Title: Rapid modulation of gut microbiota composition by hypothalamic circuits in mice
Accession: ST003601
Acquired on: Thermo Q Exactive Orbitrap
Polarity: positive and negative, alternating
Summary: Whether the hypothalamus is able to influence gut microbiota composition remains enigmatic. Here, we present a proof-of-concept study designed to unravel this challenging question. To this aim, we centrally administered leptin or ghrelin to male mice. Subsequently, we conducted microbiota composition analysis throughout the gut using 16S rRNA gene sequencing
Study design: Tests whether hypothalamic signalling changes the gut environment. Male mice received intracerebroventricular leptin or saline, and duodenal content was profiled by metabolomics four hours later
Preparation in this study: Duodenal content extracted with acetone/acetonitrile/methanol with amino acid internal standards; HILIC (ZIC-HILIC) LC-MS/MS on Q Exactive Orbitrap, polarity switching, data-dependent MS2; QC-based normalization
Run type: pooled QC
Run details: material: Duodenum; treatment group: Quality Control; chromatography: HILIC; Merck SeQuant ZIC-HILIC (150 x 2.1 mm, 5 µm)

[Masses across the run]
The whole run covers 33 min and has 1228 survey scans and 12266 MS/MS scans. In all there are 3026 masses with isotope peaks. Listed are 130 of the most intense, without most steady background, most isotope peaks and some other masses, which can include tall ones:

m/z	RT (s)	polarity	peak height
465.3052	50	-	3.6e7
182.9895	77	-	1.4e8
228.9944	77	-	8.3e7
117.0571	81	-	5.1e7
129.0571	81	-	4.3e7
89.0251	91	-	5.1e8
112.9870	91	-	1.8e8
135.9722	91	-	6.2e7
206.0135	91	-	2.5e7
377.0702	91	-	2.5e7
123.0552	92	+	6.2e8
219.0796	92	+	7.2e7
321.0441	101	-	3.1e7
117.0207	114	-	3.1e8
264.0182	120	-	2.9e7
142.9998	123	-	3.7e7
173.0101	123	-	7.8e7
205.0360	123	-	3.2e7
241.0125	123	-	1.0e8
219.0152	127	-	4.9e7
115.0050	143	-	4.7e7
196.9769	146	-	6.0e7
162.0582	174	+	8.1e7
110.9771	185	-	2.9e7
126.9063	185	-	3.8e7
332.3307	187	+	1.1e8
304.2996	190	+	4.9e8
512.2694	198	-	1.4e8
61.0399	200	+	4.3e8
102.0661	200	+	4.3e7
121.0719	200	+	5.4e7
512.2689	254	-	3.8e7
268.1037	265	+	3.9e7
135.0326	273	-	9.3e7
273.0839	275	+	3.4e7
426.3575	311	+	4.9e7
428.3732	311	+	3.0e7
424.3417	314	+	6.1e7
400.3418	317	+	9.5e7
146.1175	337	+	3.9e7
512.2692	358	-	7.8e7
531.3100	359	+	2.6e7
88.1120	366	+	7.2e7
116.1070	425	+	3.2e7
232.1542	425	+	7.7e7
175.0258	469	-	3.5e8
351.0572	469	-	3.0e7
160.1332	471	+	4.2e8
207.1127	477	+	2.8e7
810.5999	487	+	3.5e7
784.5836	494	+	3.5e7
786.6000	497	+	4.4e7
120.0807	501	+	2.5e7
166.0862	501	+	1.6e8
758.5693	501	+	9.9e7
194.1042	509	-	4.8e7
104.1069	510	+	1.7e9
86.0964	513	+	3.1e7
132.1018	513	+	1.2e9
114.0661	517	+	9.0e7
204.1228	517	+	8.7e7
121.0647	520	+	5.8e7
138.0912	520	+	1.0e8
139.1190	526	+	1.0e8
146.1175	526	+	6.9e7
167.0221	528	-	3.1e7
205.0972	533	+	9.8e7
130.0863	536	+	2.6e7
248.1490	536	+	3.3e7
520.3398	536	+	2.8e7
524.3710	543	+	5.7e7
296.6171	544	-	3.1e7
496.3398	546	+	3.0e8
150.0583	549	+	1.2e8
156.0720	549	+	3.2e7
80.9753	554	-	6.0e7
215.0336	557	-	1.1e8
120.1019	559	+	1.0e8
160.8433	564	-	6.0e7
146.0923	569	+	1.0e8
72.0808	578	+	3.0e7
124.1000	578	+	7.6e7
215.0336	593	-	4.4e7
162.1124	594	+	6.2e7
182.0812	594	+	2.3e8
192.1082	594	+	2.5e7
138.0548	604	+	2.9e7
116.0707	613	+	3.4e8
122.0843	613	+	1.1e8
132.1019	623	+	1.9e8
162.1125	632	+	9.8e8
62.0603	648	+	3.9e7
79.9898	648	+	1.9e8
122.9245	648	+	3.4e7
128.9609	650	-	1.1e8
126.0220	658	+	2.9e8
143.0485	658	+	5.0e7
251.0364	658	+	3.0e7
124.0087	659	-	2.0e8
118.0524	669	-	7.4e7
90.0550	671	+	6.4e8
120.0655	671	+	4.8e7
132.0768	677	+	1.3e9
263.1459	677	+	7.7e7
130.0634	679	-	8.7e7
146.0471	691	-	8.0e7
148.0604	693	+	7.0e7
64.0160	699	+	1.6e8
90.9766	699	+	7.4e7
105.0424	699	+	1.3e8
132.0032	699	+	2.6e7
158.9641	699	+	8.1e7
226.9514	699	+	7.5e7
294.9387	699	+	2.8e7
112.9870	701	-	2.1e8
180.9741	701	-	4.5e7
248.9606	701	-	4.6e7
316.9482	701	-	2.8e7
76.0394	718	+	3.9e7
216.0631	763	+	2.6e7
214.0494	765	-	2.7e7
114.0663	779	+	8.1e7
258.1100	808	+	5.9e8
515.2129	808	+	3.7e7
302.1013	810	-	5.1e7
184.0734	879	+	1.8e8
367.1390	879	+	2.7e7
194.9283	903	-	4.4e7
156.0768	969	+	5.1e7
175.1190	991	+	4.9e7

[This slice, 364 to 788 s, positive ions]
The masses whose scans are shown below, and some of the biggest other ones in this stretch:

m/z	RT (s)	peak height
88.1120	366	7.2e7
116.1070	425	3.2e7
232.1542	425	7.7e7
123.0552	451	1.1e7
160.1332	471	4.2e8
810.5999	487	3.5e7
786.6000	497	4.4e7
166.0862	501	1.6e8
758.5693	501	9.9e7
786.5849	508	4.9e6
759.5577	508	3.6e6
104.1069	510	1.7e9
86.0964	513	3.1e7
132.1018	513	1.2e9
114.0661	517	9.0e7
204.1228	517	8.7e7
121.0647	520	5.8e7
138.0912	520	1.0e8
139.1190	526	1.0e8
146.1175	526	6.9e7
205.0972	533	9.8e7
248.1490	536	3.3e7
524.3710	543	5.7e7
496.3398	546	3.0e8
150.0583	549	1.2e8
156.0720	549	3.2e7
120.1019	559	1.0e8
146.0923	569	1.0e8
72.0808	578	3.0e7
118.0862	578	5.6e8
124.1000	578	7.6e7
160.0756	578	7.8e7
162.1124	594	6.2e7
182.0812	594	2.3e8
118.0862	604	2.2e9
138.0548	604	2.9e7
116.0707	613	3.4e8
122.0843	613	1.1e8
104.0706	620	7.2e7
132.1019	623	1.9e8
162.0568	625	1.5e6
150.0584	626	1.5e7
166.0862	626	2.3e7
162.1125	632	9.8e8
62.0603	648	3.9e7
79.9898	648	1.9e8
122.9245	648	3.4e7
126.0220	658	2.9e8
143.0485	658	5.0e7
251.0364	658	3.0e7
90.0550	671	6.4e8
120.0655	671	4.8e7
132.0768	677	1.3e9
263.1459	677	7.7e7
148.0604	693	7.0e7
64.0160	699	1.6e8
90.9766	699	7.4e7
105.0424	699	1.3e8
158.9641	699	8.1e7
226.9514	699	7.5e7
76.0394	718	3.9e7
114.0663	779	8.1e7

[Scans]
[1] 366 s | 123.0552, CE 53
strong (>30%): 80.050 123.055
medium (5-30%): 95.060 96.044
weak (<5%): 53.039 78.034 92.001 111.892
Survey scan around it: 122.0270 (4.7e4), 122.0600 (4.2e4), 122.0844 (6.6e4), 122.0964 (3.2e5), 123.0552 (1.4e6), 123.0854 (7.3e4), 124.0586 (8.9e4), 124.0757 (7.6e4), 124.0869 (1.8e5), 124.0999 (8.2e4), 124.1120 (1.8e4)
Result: [M+H]+ of C6H6N2O; probably Nicotinamide, NC(=O)c1cccnc1 or a near isomer.
Structure candidates for C6H6N2O [M+H]+, most likely first: Nicotinamide, NC(=O)c1cccnc1 0.45; something else 0.55
Peak formulas, by exact mass: 53.039 C4H5+ (loss of C2H2N2O); 78.034 C5H4N+ (loss of CH3NO); 80.050 C5H6N+ (loss of HNCO); 95.060 C5H7N2+ (loss of CO); 96.044 C5H6NO+ (loss of HCN); 123.055 C6H7N2O+ (precursor)

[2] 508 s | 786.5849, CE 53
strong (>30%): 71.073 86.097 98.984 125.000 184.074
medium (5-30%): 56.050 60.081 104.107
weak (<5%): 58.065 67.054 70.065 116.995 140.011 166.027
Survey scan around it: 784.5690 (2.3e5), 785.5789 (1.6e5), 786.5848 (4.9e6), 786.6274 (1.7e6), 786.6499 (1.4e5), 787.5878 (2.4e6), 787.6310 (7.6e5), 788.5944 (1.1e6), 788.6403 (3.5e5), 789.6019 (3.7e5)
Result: Fragments with one fitting formula: 104.107 C5H14NO+, 86.097 C5H12N+, 60.081 C3H10N+, 56.050 C3H6N+.

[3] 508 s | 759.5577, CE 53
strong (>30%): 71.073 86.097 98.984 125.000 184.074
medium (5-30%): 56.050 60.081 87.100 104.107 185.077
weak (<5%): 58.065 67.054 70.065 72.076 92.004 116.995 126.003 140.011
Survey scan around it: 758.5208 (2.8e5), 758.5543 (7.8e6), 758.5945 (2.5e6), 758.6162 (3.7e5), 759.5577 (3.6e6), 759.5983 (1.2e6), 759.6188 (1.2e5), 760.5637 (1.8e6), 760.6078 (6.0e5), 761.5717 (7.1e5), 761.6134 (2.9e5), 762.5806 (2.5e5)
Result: Fragments with one fitting formula: 104.107 C5H14NO+, 86.097 C5H12N+, 60.081 C3H10N+, 56.050 C3H6N+.

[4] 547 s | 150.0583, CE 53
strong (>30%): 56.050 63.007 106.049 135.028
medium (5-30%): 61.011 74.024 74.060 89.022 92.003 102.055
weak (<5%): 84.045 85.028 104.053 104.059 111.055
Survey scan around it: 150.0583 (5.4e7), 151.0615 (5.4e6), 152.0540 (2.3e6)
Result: Composition C5H12NO2S+; not identified further. Much of the strong signal is not assigned to this ion.

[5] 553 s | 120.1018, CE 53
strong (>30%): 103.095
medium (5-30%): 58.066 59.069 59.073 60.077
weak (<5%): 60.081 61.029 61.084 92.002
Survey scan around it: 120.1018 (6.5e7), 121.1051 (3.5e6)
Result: Best ion formula, uncertain: C5H14NO2+. Much of the strong signal is not assigned to this ion.

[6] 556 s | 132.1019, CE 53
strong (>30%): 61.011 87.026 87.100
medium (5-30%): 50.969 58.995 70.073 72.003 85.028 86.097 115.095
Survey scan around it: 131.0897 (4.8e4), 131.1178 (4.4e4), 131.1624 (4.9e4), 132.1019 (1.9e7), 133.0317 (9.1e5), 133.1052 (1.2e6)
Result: Ion C6H14NO2+, likely [M+H]+ of C6H13NO2; structure open. Much of the strong signal is not assigned to this ion.

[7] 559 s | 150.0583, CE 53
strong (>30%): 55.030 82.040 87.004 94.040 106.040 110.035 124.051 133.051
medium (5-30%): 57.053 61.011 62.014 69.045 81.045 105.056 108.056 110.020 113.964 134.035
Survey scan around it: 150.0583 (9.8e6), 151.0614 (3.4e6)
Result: Not annotated.

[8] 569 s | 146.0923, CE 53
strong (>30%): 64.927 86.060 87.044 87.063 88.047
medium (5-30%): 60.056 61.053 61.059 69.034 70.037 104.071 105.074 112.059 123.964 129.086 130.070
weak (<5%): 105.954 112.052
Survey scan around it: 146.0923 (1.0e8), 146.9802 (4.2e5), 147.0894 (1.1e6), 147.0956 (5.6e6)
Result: Ion C5H12N3O2+, likely [M+H]+ of C5H11N3O2; structure open. Much of the strong signal is not assigned to this ion.

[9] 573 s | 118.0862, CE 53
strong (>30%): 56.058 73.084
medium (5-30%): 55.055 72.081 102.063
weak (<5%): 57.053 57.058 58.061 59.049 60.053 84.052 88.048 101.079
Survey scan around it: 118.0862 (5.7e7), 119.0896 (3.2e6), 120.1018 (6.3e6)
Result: Composition C5H12NO2+; not identified further. Much of the strong signal is not assigned to this ion.

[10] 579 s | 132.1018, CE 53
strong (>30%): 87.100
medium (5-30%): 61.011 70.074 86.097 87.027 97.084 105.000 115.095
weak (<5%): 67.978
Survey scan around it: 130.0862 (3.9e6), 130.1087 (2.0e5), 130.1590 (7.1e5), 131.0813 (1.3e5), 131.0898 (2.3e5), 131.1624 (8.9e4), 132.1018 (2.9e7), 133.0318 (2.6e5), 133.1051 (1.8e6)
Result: Composition C6H14NO2+; not identified further. May be an in-source fragment. Much of the strong signal is not assigned to this ion.

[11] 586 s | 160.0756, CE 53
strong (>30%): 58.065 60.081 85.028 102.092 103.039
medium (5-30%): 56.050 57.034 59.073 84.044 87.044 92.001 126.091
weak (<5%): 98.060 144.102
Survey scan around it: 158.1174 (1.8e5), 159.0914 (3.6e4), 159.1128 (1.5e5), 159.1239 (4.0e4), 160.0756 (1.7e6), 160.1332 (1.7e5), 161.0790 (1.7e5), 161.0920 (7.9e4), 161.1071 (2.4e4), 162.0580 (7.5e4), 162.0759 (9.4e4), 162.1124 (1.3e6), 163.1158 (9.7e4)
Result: Composition C10H10NO+; not identified further. This scan alone may not settle the call. Much of the strong signal is not assigned to this ion.

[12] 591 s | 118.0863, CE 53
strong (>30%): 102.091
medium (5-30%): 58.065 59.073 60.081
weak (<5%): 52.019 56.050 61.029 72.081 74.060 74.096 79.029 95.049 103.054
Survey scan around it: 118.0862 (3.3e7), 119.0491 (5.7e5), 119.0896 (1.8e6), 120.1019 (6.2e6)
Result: Composition C5H12NO2+; not identified further.

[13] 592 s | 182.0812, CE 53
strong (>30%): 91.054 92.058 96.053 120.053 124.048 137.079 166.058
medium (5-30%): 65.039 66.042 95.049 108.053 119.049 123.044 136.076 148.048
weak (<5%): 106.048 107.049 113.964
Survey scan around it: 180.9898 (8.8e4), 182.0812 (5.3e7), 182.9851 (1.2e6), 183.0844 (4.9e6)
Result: Composition C9H12NO3+; not identified further. Much of the strong signal is not assigned to this ion.

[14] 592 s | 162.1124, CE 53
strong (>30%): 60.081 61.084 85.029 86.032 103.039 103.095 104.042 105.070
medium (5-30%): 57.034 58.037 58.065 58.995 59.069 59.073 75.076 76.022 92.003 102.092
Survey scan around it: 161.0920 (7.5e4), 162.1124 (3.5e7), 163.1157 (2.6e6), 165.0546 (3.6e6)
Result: Composition C7H16NO3+; not identified further. Much of the strong signal is not assigned to this ion.

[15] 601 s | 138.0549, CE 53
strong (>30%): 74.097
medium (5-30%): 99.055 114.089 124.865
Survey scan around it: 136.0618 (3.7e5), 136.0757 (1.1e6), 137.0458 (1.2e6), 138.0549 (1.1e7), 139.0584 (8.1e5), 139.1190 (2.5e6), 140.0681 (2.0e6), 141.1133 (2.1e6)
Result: Best ion formula, uncertain: C7H8NO2+. Much of the strong signal is not assigned to this ion.

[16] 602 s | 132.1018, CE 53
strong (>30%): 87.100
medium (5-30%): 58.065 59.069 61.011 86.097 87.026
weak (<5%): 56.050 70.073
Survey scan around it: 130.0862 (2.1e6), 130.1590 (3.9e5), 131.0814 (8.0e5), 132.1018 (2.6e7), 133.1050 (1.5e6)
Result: Ion C6H14NO2+, likely [M+H]+ of C6H13NO2; structure open. Much of the strong signal is not assigned to this ion.

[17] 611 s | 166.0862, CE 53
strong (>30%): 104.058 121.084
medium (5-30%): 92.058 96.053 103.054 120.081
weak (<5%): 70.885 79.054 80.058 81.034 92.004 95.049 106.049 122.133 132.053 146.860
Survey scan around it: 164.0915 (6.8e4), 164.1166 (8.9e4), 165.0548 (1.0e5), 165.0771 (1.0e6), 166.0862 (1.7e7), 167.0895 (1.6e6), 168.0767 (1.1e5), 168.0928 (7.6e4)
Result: Composition C9H12NO2+; not identified further. Much of the strong signal is not assigned to this ion.

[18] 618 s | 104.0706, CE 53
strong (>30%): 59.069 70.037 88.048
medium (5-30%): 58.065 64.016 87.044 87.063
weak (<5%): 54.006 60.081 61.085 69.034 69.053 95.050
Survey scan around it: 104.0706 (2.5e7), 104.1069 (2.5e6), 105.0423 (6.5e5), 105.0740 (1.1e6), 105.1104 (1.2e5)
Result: Ion C4H10NO2+, likely [M+H]+ of C4H9NO2; structure open. Much of the strong signal is not assigned to this ion.

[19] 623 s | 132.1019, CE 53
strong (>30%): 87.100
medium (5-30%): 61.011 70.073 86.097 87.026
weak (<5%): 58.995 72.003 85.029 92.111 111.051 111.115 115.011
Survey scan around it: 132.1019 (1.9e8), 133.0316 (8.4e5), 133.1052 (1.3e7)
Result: Ion C6H14NO2+, likely [M+H]+ of C6H13NO2; structure open. Much of the strong signal is not assigned to this ion.

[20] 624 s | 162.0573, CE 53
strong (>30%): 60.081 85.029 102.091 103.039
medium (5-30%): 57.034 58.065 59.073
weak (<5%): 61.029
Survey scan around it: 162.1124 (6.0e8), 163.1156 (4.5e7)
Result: Fragments with one fitting formula: 102.091 C5H12NO+, 85.029 C4H5O2+, 60.081 C3H10N+, 58.065 C3H8N+, 57.034 C3H5O+. Possible markers: 85.029 (the acylcarnitine marker). The spectrum may be mixed.

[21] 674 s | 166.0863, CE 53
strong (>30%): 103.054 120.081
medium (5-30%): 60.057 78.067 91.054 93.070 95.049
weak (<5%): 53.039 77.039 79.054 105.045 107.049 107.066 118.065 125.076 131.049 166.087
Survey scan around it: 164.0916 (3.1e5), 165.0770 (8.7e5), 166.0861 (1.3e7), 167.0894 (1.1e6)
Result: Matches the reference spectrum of Phenylalanine. Formula C9H11NO2, ion [M+H]+, structure NC(Cc1ccccc1)C(=O)O.
Peak formulas, by exact mass: 53.039 C4H5+; 79.054 C6H7+ (loss of C3H5NO2); 91.054 C7H7+ benzyl/tropylium; 93.070 C7H9+ (loss of C2H3NO2); 95.049 C6H7O+ (loss of C3H5NO); 103.054 C8H7+ (loss of CH5NO2); 107.049 C7H7O+ (loss of C2H5NO); 118.065 C8H8N+ (loss of CH4O2); 120.081 C8H10N+ phenylalanine immonium; 166.087 C9H12NO2+ (precursor)

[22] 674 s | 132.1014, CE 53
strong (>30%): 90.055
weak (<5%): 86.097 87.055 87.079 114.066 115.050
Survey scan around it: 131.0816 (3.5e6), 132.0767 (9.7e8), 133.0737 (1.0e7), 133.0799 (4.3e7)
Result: Composition C6H14NO2+; not identified further. May be an in-source fragment.
Peak formulas, by exact mass: 90.055 C3H8NO2+ (loss of C3H6)

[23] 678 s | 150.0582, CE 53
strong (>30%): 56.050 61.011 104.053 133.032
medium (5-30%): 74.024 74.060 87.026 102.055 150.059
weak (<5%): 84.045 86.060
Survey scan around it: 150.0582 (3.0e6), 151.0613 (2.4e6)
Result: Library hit: Methionine; C5H11NO2S; [M+H]+; CSCCC(N)C(=O)O. Compound class: Carboxylic acids and derivatives.
Peak formulas, by exact mass: 56.050 C3H6N+ (loss of C2H6O2S); 61.011 C2H5S+ (loss of C3H7NO2); 74.024 C2H4NO2+ (loss of C3H8S); 74.060 C3H8NO+ (loss of C2H4OS); 84.045 C4H6NO+; 87.026 C4H7S+ (loss of CH5NO2); 102.055 C4H8NO2+ (loss of CH4S); 104.053 C4H10NS+ (loss of CH2O2); 133.032 C5H9O2S+ (loss of NH3); 150.059 C5H12NO2S+ (precursor)

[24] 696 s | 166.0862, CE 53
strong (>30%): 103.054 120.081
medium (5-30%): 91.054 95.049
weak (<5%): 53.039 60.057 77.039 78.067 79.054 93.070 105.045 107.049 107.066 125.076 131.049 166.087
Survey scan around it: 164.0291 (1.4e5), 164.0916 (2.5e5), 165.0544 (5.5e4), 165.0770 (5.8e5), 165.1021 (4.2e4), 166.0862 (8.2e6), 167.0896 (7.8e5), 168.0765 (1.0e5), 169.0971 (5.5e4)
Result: C9H11NO2, seen as [M+H]+. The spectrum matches Phenylalanine, NC(Cc1ccccc1)C(=O)O (MSI level 2).
Peak formulas, by exact mass: 53.039 C4H5+; 79.054 C6H7+ (loss of C3H5NO2); 91.054 C7H7+ benzyl/tropylium; 93.070 C7H9+ (loss of C2H3NO2); 95.049 C6H7O+ (loss of C3H5NO); 103.054 C8H7+ (loss of CH5NO2); 107.049 C7H7O+ (loss of C2H5NO); 120.081 C8H10N+ phenylalanine immonium; 166.087 C9H12NO2+ (precursor)

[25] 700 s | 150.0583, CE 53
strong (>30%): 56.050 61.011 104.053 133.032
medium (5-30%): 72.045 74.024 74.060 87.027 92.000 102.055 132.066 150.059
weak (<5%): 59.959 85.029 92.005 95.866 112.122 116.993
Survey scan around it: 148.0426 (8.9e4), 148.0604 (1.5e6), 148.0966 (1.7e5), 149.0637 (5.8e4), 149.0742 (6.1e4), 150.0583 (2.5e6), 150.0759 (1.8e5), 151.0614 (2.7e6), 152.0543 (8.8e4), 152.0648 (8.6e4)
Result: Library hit: Methionine; C5H11NO2S; [M+H]+; CSCCC(N)C(=O)O. Belongs to Organic acids and derivatives > Carboxylic acids and derivatives.
Peak formulas, by exact mass: 56.050 C3H6N+ (loss of C2H6O2S); 61.011 C2H5S+ (loss of C3H7NO2); 74.024 C2H4NO2+ (loss of C3H8S); 74.060 C3H8NO+ (loss of C2H4OS); 85.029 C4H5O2+; 87.027 C4H7S+ (loss of CH5NO2); 102.055 C4H8NO2+ (loss of CH4S); 104.053 C4H10NS+ (loss of CH2O2); 133.032 C5H9O2S+ (loss of NH3); 150.059 C5H12NO2S+ (precursor)

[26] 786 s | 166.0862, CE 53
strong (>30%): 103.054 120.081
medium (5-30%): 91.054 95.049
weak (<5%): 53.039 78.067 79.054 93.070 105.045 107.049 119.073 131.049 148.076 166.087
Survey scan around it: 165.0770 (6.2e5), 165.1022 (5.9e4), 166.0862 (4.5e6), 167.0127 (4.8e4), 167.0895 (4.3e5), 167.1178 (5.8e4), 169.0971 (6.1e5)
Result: C9H11NO2, seen as [M+H]+. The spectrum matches Phenylalanine, NC(Cc1ccccc1)C(=O)O (MSI level 2).
Peak formulas, by exact mass: 53.039 C4H5+; 79.054 C6H7+ (loss of C3H5NO2); 91.054 C7H7+ benzyl/tropylium; 93.070 C7H9+ (loss of C2H3NO2); 95.049 C6H7O+ (loss of C3H5NO); 103.054 C8H7+ (loss of CH5NO2); 107.049 C7H7O+ (loss of C2H5NO); 120.081 C8H10N+ phenylalanine immonium; 166.087 C9H12NO2+ (precursor)

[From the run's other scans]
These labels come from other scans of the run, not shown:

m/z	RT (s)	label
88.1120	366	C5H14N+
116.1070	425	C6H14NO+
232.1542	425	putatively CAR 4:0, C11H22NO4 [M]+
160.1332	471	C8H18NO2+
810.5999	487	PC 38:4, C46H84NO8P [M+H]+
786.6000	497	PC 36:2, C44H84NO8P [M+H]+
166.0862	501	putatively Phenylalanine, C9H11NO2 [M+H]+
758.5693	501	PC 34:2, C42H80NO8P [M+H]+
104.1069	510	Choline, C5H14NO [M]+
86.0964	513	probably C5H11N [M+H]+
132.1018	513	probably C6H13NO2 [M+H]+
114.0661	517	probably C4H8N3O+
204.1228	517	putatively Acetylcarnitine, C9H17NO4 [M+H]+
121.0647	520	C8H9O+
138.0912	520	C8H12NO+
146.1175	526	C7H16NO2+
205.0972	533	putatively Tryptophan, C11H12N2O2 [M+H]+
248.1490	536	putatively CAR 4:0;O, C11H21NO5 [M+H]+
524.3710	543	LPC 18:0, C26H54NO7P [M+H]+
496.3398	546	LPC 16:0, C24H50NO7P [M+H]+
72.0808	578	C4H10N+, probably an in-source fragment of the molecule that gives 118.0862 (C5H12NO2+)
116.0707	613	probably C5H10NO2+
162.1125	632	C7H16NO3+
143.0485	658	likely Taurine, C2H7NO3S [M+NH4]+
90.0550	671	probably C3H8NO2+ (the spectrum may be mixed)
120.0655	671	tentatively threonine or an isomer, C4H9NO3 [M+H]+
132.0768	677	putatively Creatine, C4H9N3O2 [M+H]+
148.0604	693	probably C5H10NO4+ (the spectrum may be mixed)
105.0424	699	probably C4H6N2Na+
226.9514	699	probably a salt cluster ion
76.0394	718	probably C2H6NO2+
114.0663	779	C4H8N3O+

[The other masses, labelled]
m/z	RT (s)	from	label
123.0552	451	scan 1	likely Nicotinamide or an isomer, C6H6N2O [M+H]+
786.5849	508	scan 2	no label
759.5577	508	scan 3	no label
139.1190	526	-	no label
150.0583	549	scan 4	probably C5H12NO2S+ (the spectrum may be mixed)
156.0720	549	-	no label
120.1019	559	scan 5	tentatively C5H14NO2+ (the spectrum may be mixed)
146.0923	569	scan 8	probably C5H11N3O2 [M+H]+ (the spectrum may be mixed)
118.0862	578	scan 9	probably C5H12NO2+ (the spectrum may be mixed)
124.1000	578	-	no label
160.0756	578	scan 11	probably C10H10NO+ (the spectrum may be mixed)
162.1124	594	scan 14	probably C7H16NO3+ (the spectrum may be mixed)
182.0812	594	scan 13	probably C9H12NO3+ (the spectrum may be mixed)
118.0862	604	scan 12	probably C5H12NO2+
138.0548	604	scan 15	tentatively C7H8NO2+ (the spectrum may be mixed)
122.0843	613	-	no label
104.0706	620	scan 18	probably C4H9NO2 [M+H]+ (the spectrum may be mixed)
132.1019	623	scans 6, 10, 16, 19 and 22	probably C6H13NO2 [M+H]+ (the spectrum may be mixed)
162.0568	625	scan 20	no label
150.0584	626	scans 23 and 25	putatively Methionine, C5H11NO2S [M+H]+
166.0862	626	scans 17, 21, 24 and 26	putatively Phenylalanine, C9H11NO2 [M+H]+
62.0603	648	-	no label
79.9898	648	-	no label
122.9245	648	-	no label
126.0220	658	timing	probably [M+H]+ of the molecule that gives 143.0485 (likely Taurine)
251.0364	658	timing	probably [2M+H]+ of the molecule that gives 143.0485 (likely Taurine)
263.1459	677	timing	probably [2M+H]+ of the molecule that gives 132.0768 (putatively Creatine)
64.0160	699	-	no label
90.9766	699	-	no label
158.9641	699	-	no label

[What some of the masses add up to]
- At 658 s, 3 masses probably come from one molecule, likely Taurine (C2H7NO3S): 143.0485 [M+NH4]+, 126.0220 [M+H]+ and 251.0364 [2M+H]+.
- At 677 s, 2 masses probably come from one molecule, putatively Creatine (C4H9N3O2): 132.0768 [M+H]+ and 263.1459 [2M+H]+.